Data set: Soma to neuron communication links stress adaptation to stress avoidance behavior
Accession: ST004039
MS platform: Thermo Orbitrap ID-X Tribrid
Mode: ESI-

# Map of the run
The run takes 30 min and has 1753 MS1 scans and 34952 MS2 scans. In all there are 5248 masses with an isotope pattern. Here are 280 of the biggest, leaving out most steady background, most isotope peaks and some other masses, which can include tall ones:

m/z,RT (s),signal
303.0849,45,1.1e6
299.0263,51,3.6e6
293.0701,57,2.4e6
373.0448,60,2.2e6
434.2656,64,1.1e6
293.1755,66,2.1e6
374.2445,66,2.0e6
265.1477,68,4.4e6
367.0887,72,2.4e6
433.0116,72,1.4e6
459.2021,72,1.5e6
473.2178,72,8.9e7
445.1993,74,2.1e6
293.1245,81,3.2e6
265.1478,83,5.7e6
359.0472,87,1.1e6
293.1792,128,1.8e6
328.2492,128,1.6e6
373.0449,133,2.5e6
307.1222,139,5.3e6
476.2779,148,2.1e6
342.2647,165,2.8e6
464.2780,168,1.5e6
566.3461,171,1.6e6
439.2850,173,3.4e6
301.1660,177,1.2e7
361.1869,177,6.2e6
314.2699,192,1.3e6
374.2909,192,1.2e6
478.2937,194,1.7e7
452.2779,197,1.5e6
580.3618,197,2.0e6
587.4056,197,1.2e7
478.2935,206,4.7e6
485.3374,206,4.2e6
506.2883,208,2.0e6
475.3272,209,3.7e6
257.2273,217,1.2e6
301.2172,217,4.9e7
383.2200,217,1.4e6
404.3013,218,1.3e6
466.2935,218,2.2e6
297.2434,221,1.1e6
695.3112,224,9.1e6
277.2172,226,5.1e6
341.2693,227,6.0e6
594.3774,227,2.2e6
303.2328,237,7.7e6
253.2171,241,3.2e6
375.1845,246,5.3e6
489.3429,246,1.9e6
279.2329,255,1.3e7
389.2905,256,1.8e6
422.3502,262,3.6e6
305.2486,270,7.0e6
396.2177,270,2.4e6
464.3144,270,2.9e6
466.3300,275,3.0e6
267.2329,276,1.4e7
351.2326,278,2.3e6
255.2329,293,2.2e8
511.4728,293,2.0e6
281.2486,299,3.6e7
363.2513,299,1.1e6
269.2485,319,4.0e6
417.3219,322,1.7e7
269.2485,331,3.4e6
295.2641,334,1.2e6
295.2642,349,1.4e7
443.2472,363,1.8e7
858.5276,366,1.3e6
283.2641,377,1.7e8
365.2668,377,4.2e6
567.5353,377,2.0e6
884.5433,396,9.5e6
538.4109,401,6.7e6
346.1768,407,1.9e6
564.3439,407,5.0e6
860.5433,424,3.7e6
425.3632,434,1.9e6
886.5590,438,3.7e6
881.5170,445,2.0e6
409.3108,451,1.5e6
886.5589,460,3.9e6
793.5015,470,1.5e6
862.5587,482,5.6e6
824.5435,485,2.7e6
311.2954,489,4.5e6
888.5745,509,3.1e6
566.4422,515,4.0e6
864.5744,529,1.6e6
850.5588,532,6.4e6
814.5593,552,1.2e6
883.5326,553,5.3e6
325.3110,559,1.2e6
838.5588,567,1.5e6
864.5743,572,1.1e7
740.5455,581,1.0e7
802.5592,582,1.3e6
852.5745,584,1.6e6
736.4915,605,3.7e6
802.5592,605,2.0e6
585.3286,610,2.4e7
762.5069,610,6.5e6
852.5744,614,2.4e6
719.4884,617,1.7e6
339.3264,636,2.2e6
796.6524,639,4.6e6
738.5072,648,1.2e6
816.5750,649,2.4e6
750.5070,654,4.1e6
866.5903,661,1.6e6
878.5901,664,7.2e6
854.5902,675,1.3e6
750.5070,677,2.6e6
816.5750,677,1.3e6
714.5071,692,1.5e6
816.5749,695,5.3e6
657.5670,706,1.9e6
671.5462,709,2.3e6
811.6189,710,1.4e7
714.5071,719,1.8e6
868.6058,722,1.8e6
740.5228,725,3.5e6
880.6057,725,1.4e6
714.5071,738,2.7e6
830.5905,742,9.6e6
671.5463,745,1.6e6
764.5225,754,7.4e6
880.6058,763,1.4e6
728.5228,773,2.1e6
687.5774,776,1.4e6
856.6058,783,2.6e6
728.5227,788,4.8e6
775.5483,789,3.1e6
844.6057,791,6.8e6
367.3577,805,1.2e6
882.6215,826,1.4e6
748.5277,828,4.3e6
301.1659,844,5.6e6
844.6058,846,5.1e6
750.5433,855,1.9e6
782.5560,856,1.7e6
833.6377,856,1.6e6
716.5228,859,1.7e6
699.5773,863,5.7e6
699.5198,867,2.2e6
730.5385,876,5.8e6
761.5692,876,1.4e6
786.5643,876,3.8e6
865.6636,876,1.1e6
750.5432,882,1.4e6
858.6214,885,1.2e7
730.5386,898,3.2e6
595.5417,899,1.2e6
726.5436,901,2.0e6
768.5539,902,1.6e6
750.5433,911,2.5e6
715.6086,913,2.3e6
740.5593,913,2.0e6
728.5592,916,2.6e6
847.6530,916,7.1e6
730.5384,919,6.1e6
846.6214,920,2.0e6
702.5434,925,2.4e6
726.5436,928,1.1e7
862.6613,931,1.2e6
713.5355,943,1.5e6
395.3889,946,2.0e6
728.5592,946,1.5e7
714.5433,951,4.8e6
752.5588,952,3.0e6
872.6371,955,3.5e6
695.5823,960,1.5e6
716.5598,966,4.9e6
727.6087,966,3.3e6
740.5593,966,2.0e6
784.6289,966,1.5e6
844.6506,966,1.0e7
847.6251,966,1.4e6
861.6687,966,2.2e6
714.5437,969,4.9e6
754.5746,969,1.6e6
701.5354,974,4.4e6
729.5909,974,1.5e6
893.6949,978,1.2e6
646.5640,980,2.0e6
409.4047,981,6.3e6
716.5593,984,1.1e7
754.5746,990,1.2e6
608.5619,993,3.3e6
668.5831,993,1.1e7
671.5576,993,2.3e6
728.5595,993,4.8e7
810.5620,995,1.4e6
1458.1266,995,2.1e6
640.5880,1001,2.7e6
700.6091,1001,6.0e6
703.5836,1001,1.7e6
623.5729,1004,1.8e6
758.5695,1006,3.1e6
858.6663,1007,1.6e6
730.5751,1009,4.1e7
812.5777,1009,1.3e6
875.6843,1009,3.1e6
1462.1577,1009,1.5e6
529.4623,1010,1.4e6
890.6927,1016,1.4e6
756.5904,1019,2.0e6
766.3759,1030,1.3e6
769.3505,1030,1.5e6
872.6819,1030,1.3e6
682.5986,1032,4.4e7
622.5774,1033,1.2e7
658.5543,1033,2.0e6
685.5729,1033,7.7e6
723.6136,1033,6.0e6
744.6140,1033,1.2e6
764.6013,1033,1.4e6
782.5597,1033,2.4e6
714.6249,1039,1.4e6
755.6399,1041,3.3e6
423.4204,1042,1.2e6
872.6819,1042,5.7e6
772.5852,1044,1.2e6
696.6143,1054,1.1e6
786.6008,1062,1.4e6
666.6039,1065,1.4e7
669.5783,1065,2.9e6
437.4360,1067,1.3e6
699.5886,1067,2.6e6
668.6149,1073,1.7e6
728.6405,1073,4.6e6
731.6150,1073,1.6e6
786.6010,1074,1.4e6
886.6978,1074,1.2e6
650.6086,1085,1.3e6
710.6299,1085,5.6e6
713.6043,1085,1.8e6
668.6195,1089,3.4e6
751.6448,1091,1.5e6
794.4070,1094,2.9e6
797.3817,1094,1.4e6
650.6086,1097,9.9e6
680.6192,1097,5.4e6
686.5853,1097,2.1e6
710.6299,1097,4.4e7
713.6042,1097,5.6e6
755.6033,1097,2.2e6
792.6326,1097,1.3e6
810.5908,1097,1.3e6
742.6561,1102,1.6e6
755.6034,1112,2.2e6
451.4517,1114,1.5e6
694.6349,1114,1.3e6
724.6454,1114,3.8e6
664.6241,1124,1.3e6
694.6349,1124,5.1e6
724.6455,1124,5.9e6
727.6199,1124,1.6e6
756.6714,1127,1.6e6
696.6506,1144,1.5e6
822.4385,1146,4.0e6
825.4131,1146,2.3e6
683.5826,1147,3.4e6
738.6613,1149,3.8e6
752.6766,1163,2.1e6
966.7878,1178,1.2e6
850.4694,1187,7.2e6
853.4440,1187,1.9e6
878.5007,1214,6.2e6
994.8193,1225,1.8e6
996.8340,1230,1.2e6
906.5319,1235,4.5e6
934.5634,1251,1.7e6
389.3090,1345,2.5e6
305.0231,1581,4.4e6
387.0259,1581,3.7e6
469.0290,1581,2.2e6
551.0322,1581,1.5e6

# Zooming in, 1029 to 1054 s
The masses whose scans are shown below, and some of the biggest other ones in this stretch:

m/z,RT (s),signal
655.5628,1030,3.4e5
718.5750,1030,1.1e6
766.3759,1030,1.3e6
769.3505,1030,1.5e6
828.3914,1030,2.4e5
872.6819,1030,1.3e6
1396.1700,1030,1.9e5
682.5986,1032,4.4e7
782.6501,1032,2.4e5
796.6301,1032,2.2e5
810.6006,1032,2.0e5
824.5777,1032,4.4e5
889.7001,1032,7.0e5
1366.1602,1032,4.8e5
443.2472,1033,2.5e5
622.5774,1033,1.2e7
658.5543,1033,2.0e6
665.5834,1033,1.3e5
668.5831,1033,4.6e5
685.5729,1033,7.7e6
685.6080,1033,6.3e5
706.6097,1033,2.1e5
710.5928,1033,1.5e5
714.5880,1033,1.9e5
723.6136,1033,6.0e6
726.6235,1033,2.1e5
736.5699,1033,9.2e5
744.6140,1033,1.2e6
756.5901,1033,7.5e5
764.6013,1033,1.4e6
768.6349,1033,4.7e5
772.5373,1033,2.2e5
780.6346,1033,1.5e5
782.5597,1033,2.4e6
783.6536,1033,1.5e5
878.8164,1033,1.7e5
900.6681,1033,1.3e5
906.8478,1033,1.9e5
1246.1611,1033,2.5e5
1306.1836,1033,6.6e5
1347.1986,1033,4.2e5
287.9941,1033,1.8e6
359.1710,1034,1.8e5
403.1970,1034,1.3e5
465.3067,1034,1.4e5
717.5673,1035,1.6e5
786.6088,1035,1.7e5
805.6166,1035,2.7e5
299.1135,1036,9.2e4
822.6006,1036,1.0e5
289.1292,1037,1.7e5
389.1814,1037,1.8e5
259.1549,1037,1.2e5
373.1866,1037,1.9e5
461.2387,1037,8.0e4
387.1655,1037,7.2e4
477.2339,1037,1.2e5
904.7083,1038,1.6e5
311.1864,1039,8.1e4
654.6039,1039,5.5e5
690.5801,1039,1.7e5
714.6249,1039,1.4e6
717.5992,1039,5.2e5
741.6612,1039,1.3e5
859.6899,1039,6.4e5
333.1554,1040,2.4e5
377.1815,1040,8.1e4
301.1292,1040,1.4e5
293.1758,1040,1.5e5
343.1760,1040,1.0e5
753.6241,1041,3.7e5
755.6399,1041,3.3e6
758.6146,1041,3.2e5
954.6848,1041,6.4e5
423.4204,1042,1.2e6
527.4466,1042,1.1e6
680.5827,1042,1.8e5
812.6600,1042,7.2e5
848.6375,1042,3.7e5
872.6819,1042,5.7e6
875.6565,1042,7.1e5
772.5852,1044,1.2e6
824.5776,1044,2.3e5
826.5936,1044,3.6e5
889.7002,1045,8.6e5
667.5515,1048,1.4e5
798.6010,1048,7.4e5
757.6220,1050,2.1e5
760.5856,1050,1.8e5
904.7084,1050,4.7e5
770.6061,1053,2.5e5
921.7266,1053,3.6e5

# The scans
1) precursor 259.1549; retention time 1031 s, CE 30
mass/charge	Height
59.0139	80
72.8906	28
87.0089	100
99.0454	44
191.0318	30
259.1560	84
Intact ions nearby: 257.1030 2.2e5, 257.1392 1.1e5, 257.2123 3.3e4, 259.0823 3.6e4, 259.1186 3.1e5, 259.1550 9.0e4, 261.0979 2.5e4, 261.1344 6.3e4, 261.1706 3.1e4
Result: Ion formula C13H23O5-; adduct and structure open.
Peaks: 259.1560 C13H23O5- (precursor); 99.0454 C5H7O2- (loss of C8H16O3); 87.0089 C3H3O3- (loss of C10H20O2); 59.0139 C2H3O2-

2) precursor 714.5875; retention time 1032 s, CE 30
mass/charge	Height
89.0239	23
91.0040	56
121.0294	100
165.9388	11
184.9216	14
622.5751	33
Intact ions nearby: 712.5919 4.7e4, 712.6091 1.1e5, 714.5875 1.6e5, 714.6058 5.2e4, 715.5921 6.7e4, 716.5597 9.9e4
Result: Ion formula C41H80NO8-; adduct and structure open. This ion alone may not settle the call.
Peaks: 121.0294 C7H5O2-; 91.0040 C2H3O4-; 89.0239 C3H5O3-

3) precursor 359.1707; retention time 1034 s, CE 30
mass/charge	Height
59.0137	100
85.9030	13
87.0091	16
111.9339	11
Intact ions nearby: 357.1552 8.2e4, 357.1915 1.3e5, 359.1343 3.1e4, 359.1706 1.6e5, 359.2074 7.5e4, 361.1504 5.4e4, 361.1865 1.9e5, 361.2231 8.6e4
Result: Ion formula C17H27O8-; adduct and structure open.
Peaks: 87.0091 C3H3O3-; 59.0137 C2H3O2-

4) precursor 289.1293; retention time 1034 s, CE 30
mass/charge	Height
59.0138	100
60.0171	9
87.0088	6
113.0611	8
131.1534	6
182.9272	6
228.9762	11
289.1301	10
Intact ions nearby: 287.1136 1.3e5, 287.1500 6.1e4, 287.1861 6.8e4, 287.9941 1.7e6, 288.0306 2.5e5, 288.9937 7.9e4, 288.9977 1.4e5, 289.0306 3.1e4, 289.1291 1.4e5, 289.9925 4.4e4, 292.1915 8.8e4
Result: Tentative composition C13H21O7-. The spectrum may be mixed.
Peaks: 289.1301 C13H21O7- (precursor); 113.0611 C6H9O2- (loss of C7H12O5); 87.0088 C3H3O3-; 59.0138 C2H3O2-

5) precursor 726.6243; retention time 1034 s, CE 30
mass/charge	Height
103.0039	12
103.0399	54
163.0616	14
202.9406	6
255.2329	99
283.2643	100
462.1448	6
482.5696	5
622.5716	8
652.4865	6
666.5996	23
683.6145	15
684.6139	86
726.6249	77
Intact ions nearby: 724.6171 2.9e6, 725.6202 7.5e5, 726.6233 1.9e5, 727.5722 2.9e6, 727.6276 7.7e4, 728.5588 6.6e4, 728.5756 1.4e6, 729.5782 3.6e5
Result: Tentative composition C43H84NO7-. This ion alone may not settle the call.
Peaks: 726.6249 C43H84NO7- (precursor); 684.6139 C41H82NO6- (loss of C2H2O); 283.2643 C18H35O2-; 255.2329 C16H31O2-; 163.0616 C6H11O5-; 103.0399 C4H7O3-; 103.0039 C3H3O4-

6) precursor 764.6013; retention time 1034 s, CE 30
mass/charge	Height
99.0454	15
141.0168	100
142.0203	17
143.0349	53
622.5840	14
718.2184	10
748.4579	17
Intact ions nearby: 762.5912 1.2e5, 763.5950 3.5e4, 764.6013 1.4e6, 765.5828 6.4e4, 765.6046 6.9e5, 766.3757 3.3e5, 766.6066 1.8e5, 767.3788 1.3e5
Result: Unknown.

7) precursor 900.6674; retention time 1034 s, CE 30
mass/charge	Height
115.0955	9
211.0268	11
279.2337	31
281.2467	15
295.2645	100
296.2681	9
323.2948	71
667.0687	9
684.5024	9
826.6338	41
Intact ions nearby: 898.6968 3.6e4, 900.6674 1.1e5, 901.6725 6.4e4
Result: The fragments point to phosphatidylcholine: PC 19:1_21:1, C48H92NO8P, [M+CH3COO]-.
Peaks: 826.6338 C47H89NO8P- (loss of C3H6O2); 323.2948 C21H39O2-; 295.2645 C19H35O2-; 279.2337 C18H31O2-

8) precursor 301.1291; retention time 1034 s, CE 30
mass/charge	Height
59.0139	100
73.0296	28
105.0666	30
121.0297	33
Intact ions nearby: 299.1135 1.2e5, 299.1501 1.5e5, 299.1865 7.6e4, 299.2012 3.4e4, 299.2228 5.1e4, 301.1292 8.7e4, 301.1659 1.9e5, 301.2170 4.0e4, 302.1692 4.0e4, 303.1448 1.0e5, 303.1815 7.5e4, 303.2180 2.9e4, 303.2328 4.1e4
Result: Tentative composition C14H21O7-. The spectrum may be mixed.
Peaks: 121.0297 C7H5O2- (loss of C7H16O5); 73.0296 C3H5O2-; 59.0139 C2H3O2-

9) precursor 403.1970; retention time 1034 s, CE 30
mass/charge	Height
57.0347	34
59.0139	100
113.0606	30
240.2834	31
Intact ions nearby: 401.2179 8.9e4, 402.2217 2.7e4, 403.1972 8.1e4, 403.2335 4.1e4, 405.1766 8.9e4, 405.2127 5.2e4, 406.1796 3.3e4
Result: Ion formula C19H31O9-; adduct and structure open. A better scan would help confirm this.
Peaks: 113.0606 C6H9O2-; 59.0139 C2H3O2-; 57.0347 C3H5O-

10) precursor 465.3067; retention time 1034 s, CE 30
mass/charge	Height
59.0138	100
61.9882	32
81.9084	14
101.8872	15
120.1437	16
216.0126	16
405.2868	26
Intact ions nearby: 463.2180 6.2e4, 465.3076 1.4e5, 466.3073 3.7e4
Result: Mass differences fit C2H4O2 to 405.2868. Ranked ion formulas (unconfirmed): C24H41N4O5-, score 0.09.

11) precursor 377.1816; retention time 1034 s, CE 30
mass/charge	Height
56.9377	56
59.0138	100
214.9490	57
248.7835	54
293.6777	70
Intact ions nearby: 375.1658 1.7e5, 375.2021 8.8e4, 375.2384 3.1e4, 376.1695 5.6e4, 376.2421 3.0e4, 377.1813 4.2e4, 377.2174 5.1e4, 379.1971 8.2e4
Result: Tentative composition C17H29O9-. A better scan would help confirm this. Some main peaks are unassigned, so the spectrum may be mixed. The spectrum may be mixed.

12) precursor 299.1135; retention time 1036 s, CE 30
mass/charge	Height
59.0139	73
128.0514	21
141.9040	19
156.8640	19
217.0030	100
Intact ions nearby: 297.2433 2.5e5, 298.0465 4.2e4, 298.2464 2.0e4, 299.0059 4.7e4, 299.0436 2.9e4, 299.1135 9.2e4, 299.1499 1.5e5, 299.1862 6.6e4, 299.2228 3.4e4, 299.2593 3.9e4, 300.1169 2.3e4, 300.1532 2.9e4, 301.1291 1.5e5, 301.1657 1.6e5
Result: Tentative composition C14H19O7-. A better scan would help confirm this. The spectrum may be mixed.

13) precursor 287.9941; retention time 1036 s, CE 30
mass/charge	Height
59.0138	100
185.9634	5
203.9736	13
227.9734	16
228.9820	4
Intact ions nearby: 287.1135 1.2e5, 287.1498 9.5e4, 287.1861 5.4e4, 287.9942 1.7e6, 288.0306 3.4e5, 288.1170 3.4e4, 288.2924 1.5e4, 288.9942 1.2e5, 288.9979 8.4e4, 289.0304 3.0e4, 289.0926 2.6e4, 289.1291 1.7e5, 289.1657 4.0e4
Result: Mass differences fit C2H4O2 to 227.9734. Ranked ion formulas (unconfirmed): C6H11NO8PS-, score 0.38.

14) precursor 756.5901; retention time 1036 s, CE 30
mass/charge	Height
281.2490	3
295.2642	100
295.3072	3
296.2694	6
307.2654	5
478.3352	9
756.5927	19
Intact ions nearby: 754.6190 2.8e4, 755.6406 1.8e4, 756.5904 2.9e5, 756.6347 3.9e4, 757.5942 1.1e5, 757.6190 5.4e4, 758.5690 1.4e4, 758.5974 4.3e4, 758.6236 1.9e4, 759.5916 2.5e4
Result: Ion C43H83NO7P-, likely [M-H]- of C43H84NO7P; structure open. Likely class: Glycerophospholipids.
Peaks: 756.5927 C43H83NO7P- (precursor); 295.2642 C19H35O2-

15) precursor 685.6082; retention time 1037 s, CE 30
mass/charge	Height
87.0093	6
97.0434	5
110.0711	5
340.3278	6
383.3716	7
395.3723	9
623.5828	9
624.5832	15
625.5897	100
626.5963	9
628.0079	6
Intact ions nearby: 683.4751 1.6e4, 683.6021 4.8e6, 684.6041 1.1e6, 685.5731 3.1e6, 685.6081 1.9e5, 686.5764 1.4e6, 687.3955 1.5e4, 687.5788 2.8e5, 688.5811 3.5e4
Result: Ranked ion formulas (unconfirmed): C40H81N2O6-, score 0.15. The spectrum may be mixed.

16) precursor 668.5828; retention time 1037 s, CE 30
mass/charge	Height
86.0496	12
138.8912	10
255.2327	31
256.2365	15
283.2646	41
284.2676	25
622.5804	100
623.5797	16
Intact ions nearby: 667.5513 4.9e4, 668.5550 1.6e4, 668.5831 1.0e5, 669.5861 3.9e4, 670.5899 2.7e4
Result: Elutes with scan 2, and the two masses fit one molecule, C40H79NO6, as [M+HCOO]- there and [M-H]- here. The ion is then C40H78NO6-.

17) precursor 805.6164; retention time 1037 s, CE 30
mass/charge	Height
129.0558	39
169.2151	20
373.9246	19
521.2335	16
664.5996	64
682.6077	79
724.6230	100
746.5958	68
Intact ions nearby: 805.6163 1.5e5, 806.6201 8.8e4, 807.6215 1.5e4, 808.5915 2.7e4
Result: Mass differences fit C2H8NO4P to 664.5996.

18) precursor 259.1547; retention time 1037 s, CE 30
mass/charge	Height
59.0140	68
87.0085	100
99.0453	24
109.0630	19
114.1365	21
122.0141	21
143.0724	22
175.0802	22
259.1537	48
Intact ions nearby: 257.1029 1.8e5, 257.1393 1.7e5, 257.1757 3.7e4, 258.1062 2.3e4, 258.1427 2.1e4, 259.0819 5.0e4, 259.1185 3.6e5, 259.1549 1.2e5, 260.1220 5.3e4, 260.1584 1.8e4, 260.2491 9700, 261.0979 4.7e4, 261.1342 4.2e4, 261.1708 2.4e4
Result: Ion formula C13H23O5-; adduct and structure open.
Peaks: 259.1537 C13H23O5- (precursor); 99.0453 C5H7O2- (loss of C8H16O3); 87.0085 C3H3O3- (loss of C10H20O2); 59.0140 C2H3O2-

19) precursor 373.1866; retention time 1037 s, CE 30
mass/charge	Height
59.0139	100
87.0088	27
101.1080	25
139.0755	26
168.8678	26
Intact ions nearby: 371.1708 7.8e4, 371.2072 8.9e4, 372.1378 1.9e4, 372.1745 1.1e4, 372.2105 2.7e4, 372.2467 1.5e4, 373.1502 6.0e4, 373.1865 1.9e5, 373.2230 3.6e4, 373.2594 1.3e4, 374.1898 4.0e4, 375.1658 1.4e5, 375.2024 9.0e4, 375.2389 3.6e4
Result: Tentative composition C18H29O8-.
Peaks: 139.0755 C8H11O2-; 87.0088 C3H3O3-; 59.0139 C2H3O2-

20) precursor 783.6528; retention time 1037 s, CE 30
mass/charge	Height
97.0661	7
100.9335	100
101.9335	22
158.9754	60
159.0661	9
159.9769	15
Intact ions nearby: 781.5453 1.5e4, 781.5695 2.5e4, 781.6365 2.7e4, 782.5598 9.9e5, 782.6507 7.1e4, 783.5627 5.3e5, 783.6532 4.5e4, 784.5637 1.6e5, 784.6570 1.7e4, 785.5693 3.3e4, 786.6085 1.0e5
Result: Not annotated. The spectrum may be mixed.

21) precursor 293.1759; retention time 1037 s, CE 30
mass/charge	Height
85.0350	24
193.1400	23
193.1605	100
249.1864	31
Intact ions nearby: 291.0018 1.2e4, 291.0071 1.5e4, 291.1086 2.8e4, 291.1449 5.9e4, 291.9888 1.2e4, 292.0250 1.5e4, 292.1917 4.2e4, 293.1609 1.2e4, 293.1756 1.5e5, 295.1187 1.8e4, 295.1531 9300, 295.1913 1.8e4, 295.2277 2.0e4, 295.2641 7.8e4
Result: Tentative composition C17H25O4-.
Peaks: 249.1864 C16H25O2- (loss of CO2); 193.1605 C13H21O- (loss of C4H4O3)

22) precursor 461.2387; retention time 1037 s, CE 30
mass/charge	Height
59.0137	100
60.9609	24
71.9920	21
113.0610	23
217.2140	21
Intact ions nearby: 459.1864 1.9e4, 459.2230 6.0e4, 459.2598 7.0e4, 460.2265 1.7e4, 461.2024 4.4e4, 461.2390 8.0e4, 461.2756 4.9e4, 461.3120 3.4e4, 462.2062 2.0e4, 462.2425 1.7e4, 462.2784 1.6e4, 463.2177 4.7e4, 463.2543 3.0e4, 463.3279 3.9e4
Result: Tentative composition C22H37O10-. The spectrum may be mixed.
Peaks: 113.0610 C6H9O2-; 59.0137 C2H3O2-

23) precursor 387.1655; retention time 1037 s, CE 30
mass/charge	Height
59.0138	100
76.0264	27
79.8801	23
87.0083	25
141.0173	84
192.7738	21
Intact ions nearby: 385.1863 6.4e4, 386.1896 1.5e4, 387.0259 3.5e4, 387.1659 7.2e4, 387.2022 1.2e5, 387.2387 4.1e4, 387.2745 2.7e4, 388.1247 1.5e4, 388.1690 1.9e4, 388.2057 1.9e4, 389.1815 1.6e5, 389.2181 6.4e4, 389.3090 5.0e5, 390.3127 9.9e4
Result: Tentative composition C18H27O9-. A better scan would help confirm this. The spectrum may be mixed.

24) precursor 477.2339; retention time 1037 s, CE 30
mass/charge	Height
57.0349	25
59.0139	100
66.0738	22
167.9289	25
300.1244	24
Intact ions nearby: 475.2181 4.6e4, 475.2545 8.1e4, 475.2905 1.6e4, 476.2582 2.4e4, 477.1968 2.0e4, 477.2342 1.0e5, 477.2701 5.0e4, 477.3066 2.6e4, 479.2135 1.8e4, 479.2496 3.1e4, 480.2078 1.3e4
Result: Tentative composition C22H37O11-.
Peaks: 59.0139 C2H3O2-; 57.0349 C3H5O-

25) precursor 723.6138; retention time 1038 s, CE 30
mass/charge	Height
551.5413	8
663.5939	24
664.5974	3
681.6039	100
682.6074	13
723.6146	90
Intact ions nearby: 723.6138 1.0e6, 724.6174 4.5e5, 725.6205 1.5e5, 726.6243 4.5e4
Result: Ion formula C44H83O7-; adduct and structure open.
Peaks: 723.6146 C44H83O7- (precursor); 681.6039 C42H81O6- (loss of C2H2O); 663.5939 C42H79O5- (loss of C2H4O2); 551.5413 C36H71O3- (loss of C8H12O4)

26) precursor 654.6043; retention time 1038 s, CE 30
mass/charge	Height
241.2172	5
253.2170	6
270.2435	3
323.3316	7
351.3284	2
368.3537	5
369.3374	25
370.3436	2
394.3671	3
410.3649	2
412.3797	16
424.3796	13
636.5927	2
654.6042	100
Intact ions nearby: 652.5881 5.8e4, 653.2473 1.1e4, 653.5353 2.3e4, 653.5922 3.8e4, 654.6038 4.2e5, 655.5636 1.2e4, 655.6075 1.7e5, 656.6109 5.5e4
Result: Ion formula C40H80NO5-; adduct and structure open. Likely class: Sphingolipids.
Peaks: 654.6042 C40H80NO5- (precursor); 636.5927 C40H78NO4- (loss of H2O); 424.3796 C26H50NO3-; 412.3797 C25H50NO3-; 410.3649 C25H48NO3-; 369.3374 C23H45O3-; 368.3537 C23H46NO2-; 323.3316 C22H43O-; 270.2435 C16H32NO2-; 253.2170 C16H29O2-; 241.2172 C15H29O2-

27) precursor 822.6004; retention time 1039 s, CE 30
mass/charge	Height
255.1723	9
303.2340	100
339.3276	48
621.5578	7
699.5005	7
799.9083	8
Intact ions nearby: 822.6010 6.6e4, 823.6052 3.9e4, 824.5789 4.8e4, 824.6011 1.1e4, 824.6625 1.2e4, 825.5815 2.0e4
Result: Lipid PE 42:4 (C47H86NO8P, [M-H]-); chains and positions are not fixed.
Peaks: 621.5578 C36H78O5P-; 339.3276 C22H43O2-; 255.1723 C11H28O4P-

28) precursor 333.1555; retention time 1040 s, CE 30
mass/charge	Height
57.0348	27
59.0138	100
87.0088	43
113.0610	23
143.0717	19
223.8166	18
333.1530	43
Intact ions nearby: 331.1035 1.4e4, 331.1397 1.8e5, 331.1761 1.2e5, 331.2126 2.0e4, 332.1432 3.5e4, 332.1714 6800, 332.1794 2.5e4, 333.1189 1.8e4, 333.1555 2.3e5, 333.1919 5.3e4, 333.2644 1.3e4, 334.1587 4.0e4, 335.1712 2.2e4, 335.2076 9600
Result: Ion formula C15H25O8-; adduct and structure open.
Peaks: 333.1530 C15H25O8- (precursor); 143.0717 C7H11O3- (loss of C8H14O5); 113.0610 C6H9O2-; 87.0088 C3H3O3-; 59.0138 C2H3O2-; 57.0348 C3H5O-

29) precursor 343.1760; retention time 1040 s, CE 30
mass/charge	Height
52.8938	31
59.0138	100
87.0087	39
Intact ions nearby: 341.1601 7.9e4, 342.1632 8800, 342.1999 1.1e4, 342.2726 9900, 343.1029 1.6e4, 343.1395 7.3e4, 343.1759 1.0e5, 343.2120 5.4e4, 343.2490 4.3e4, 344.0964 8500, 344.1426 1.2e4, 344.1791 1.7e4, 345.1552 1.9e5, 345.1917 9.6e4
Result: Ion formula C17H27O7-; adduct and structure open.
Peaks: 87.0087 C3H3O3-; 59.0138 C2H3O2-

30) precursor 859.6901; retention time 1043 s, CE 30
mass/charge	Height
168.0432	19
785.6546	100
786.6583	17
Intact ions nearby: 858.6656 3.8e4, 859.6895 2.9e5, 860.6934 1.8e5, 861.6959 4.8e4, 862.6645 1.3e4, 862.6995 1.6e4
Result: Lipid SM 41:1;O2 (C46H93N2O6P, [M+CH3COO]-); chains and positions are not fixed.
Peaks: 785.6546 C45H90N2O6P- (loss of C3H6O2); 168.0432 C4H11NO4P-

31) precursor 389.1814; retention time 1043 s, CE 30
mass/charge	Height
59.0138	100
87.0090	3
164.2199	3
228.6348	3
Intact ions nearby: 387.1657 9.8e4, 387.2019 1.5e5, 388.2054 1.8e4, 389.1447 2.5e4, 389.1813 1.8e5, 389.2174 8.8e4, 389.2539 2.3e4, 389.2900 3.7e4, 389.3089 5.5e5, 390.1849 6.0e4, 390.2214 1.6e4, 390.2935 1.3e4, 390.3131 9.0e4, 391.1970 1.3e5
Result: Tentative composition C18H29O9-. The spectrum may be mixed.
Peaks: 59.0138 C2H3O2-

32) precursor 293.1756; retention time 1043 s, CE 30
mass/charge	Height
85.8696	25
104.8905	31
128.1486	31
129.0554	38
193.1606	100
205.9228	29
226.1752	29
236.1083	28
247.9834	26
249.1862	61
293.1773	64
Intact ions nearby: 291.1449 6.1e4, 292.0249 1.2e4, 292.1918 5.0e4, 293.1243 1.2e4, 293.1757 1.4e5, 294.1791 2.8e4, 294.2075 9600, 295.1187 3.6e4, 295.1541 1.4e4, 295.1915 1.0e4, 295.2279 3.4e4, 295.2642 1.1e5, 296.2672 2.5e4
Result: Tentative composition C17H25O4-.
Peaks: 293.1773 C17H25O4- (precursor); 249.1862 C16H25O2- (loss of CO2); 193.1606 C13H21O- (loss of C4H4O3); 129.0554 C6H9O3- (loss of C11H16O)

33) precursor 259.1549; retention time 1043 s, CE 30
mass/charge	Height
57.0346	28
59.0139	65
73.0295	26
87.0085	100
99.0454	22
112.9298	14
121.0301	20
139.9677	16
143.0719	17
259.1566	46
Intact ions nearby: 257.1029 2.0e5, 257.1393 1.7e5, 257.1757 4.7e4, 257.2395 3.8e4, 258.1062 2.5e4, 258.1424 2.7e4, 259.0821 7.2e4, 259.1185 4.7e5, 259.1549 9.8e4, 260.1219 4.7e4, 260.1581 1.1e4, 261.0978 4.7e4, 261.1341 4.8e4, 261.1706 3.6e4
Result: Ion formula C13H23O5-; adduct and structure open.
Peaks: 259.1566 C13H23O5- (precursor); 143.0719 C7H11O3- (loss of C6H12O2); 121.0301 C7H5O2-; 99.0454 C5H7O2- (loss of C8H16O3); 87.0085 C3H3O3- (loss of C10H20O2); 73.0295 C3H5O2- (loss of C10H18O3); 59.0139 C2H3O2-; 57.0346 C3H5O-

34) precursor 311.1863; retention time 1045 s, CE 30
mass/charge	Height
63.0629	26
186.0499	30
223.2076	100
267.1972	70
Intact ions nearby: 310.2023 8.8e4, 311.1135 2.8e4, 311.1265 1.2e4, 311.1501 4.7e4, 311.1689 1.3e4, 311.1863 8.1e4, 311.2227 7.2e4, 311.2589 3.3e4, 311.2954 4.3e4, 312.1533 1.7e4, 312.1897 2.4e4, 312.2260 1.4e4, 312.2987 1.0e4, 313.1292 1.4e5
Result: Tentative composition C17H27O5-. The spectrum may be mixed.
Peaks: 267.1972 C16H27O3- (loss of CO2); 223.2076 C15H27O- (loss of C2O4)

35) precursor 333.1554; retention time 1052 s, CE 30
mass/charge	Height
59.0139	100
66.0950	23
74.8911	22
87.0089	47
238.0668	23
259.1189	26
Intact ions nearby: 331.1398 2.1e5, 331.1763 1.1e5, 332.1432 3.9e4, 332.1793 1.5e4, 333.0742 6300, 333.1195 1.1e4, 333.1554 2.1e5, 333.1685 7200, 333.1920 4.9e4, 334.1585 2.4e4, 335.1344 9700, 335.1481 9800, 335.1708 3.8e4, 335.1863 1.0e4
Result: Tentative composition C15H25O8-.
Peaks: 259.1189 C12H19O6- (loss of C3H6O2); 87.0089 C3H3O3-; 59.0139 C2H3O2-

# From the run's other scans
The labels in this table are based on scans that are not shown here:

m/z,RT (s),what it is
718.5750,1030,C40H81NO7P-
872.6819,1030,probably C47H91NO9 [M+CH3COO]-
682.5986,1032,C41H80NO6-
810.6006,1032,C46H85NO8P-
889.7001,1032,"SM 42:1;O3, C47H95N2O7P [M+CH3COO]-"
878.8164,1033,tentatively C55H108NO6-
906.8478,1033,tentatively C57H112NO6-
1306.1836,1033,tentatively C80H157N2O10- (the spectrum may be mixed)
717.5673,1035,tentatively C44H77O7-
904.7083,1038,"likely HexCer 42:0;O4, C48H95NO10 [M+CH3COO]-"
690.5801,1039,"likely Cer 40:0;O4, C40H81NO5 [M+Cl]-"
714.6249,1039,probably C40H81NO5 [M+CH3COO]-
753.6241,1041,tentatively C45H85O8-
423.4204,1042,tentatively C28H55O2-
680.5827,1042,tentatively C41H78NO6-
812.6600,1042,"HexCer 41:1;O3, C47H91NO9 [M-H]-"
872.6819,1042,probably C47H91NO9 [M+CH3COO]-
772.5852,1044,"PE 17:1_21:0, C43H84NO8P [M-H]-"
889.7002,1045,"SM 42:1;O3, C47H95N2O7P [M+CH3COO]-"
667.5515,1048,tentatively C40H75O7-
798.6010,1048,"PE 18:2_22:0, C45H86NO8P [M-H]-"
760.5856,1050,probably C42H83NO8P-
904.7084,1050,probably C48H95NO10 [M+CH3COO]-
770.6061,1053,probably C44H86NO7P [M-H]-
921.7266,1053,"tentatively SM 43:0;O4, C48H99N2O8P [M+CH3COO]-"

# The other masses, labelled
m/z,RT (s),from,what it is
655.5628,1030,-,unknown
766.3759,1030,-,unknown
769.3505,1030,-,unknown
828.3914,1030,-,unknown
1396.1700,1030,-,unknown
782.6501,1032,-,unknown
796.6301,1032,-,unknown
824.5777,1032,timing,probably [M-H+HCOONa]- of the molecule that gives 756.5901 (C43H84NO7P)
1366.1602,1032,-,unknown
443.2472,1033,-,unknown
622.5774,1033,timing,probably [M-H]- of the molecule that gives 668.5831 (tentatively C39H77NO4)
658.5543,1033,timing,probably [M+Cl]- of the molecule that gives 668.5831 (tentatively C39H77NO4)
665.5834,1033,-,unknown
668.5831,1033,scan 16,"tentatively C40H78NO6-, which with 622.5774, 658.5543, 685.5729, 736.5699 and 1246.1611 fits [M+HCOO]- of C39H77NO4"
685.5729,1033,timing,probably [M+NO3]- of the molecule that gives 668.5831 (tentatively C39H77NO4)
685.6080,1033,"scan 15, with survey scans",probably an isotope peak of 682.5986
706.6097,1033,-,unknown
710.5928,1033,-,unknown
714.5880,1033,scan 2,probably C41H80NO8-
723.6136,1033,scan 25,"C44H83O7-, which with 786.6088 and 805.6166 fits [M-H]- of C44H84O7"
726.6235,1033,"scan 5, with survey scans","probably an isotope peak of 723.6136, and not the ion that its scan alone suggests"
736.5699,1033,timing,probably [M+HCOO+HCOONa]- of the molecule that gives 668.5831 (tentatively C39H77NO4)
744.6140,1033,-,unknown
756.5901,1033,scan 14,probably C43H84NO7P [M-H]-
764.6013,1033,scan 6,unknown
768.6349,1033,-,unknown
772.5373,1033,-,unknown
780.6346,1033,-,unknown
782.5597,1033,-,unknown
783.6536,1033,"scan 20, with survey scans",probably an isotope peak of 782.6501
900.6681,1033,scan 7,"PC 19:1_21:1, C48H92NO8P [M+CH3COO]-"
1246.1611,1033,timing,probably [2M-H]- of the molecule that gives 668.5831 (tentatively C39H77NO4)
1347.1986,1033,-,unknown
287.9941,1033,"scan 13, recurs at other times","unknown (perhaps background, or a peak's tail)"
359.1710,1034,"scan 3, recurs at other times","C17H27O8- (perhaps background, or a peak's tail)"
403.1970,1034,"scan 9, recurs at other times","probably C19H31O9- (perhaps background, or a peak's tail)"
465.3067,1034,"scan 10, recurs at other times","unknown (perhaps background, or a peak's tail)"
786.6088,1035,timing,probably [M+NO3]- of the molecule that gives 723.6136 (C44H84O7)
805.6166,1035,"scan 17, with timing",probably [M-H+CH3COONa]- of the molecule that gives 723.6136 (C44H84O7)
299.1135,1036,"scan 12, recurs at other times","tentatively C14H19O7- (the spectrum may be mixed) (perhaps background, or a peak's tail)"
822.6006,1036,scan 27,"PE 42:4, C47H86NO8P [M-H]-"
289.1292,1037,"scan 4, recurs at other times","tentatively C13H21O7- (the spectrum may be mixed) (perhaps background, or a peak's tail)"
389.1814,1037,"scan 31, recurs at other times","tentatively C18H29O9- (the spectrum may be mixed) (perhaps background, or a peak's tail)"
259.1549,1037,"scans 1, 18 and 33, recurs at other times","C13H23O5- (perhaps background, or a peak's tail)"
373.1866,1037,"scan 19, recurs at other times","tentatively C18H29O8- (perhaps background, or a peak's tail)"
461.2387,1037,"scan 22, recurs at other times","tentatively C22H37O10- (the spectrum may be mixed) (perhaps background, or a peak's tail)"
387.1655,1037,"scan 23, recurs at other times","tentatively C18H27O9- (the spectrum may be mixed) (perhaps background, or a peak's tail)"
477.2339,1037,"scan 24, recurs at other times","tentatively C22H37O11- (perhaps background, or a peak's tail)"
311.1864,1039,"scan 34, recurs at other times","tentatively C17H27O5- (the spectrum may be mixed) (perhaps background, or a peak's tail)"
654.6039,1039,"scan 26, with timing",probably [M-H]- of the molecule that gives 690.5801 (likely Cer 40:0;O4)
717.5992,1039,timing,probably [M+NO3]- of the molecule that gives 690.5801 (likely Cer 40:0;O4)
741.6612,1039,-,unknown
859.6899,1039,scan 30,"SM 41:1;O2, C46H93N2O6P [M+CH3COO]-"
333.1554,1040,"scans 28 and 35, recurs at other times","C15H25O8- (perhaps background, or a peak's tail)"
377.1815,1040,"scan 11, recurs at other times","tentatively C17H29O9- (the spectrum may be mixed) (perhaps background, or a peak's tail)"
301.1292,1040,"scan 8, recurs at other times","tentatively C14H21O7- (the spectrum may be mixed) (perhaps background, or a peak's tail)"
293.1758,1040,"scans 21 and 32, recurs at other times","tentatively C17H25O4- (perhaps background, or a peak's tail)"
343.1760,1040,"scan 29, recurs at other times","C17H27O7- (perhaps background, or a peak's tail)"
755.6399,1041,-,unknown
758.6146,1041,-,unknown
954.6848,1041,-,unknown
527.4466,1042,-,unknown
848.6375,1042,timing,probably [M+Cl]- of the molecule that gives 812.6600 (HexCer 41:1;O3)
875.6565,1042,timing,probably [M+NO3]- of the molecule that gives 812.6600 (HexCer 41:1;O3)
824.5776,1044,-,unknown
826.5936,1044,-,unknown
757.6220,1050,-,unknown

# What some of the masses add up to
- At 1033 s, 2 masses probably come from one molecule, C43H84NO7P: 756.5901 [M-H]- and 824.5777 [M-H+HCOONa]-.
- At 1033 s, 3 masses probably come from one molecule, C44H84O7: 723.6136 [M-H]-, 786.6088 [M+NO3]- and 805.6166 [M-H+CH3COONa]-.
- At 1033 s, 6 masses probably come from one molecule, C39H77NO4: 668.5831 [M+HCOO]-, 622.5774 [M-H]-, 658.5543 [M+Cl]-, 685.5729 [M+NO3]-, 736.5699 [M+HCOO+HCOONa]- and 1246.1611 [2M-H]-.
- At 1039 s, 3 masses probably come from one molecule, likely Cer 40:0;O4 (C40H81NO5): 690.5801 [M+Cl]-, 654.6039 [M-H]- and 717.5992 [M+NO3]-.
- At 1042 s, 3 masses probably come from one molecule, HexCer 41:1;O3 (C47H91NO9): 812.6600 [M-H]-, 848.6375 [M+Cl]- and 875.6565 [M+NO3]-.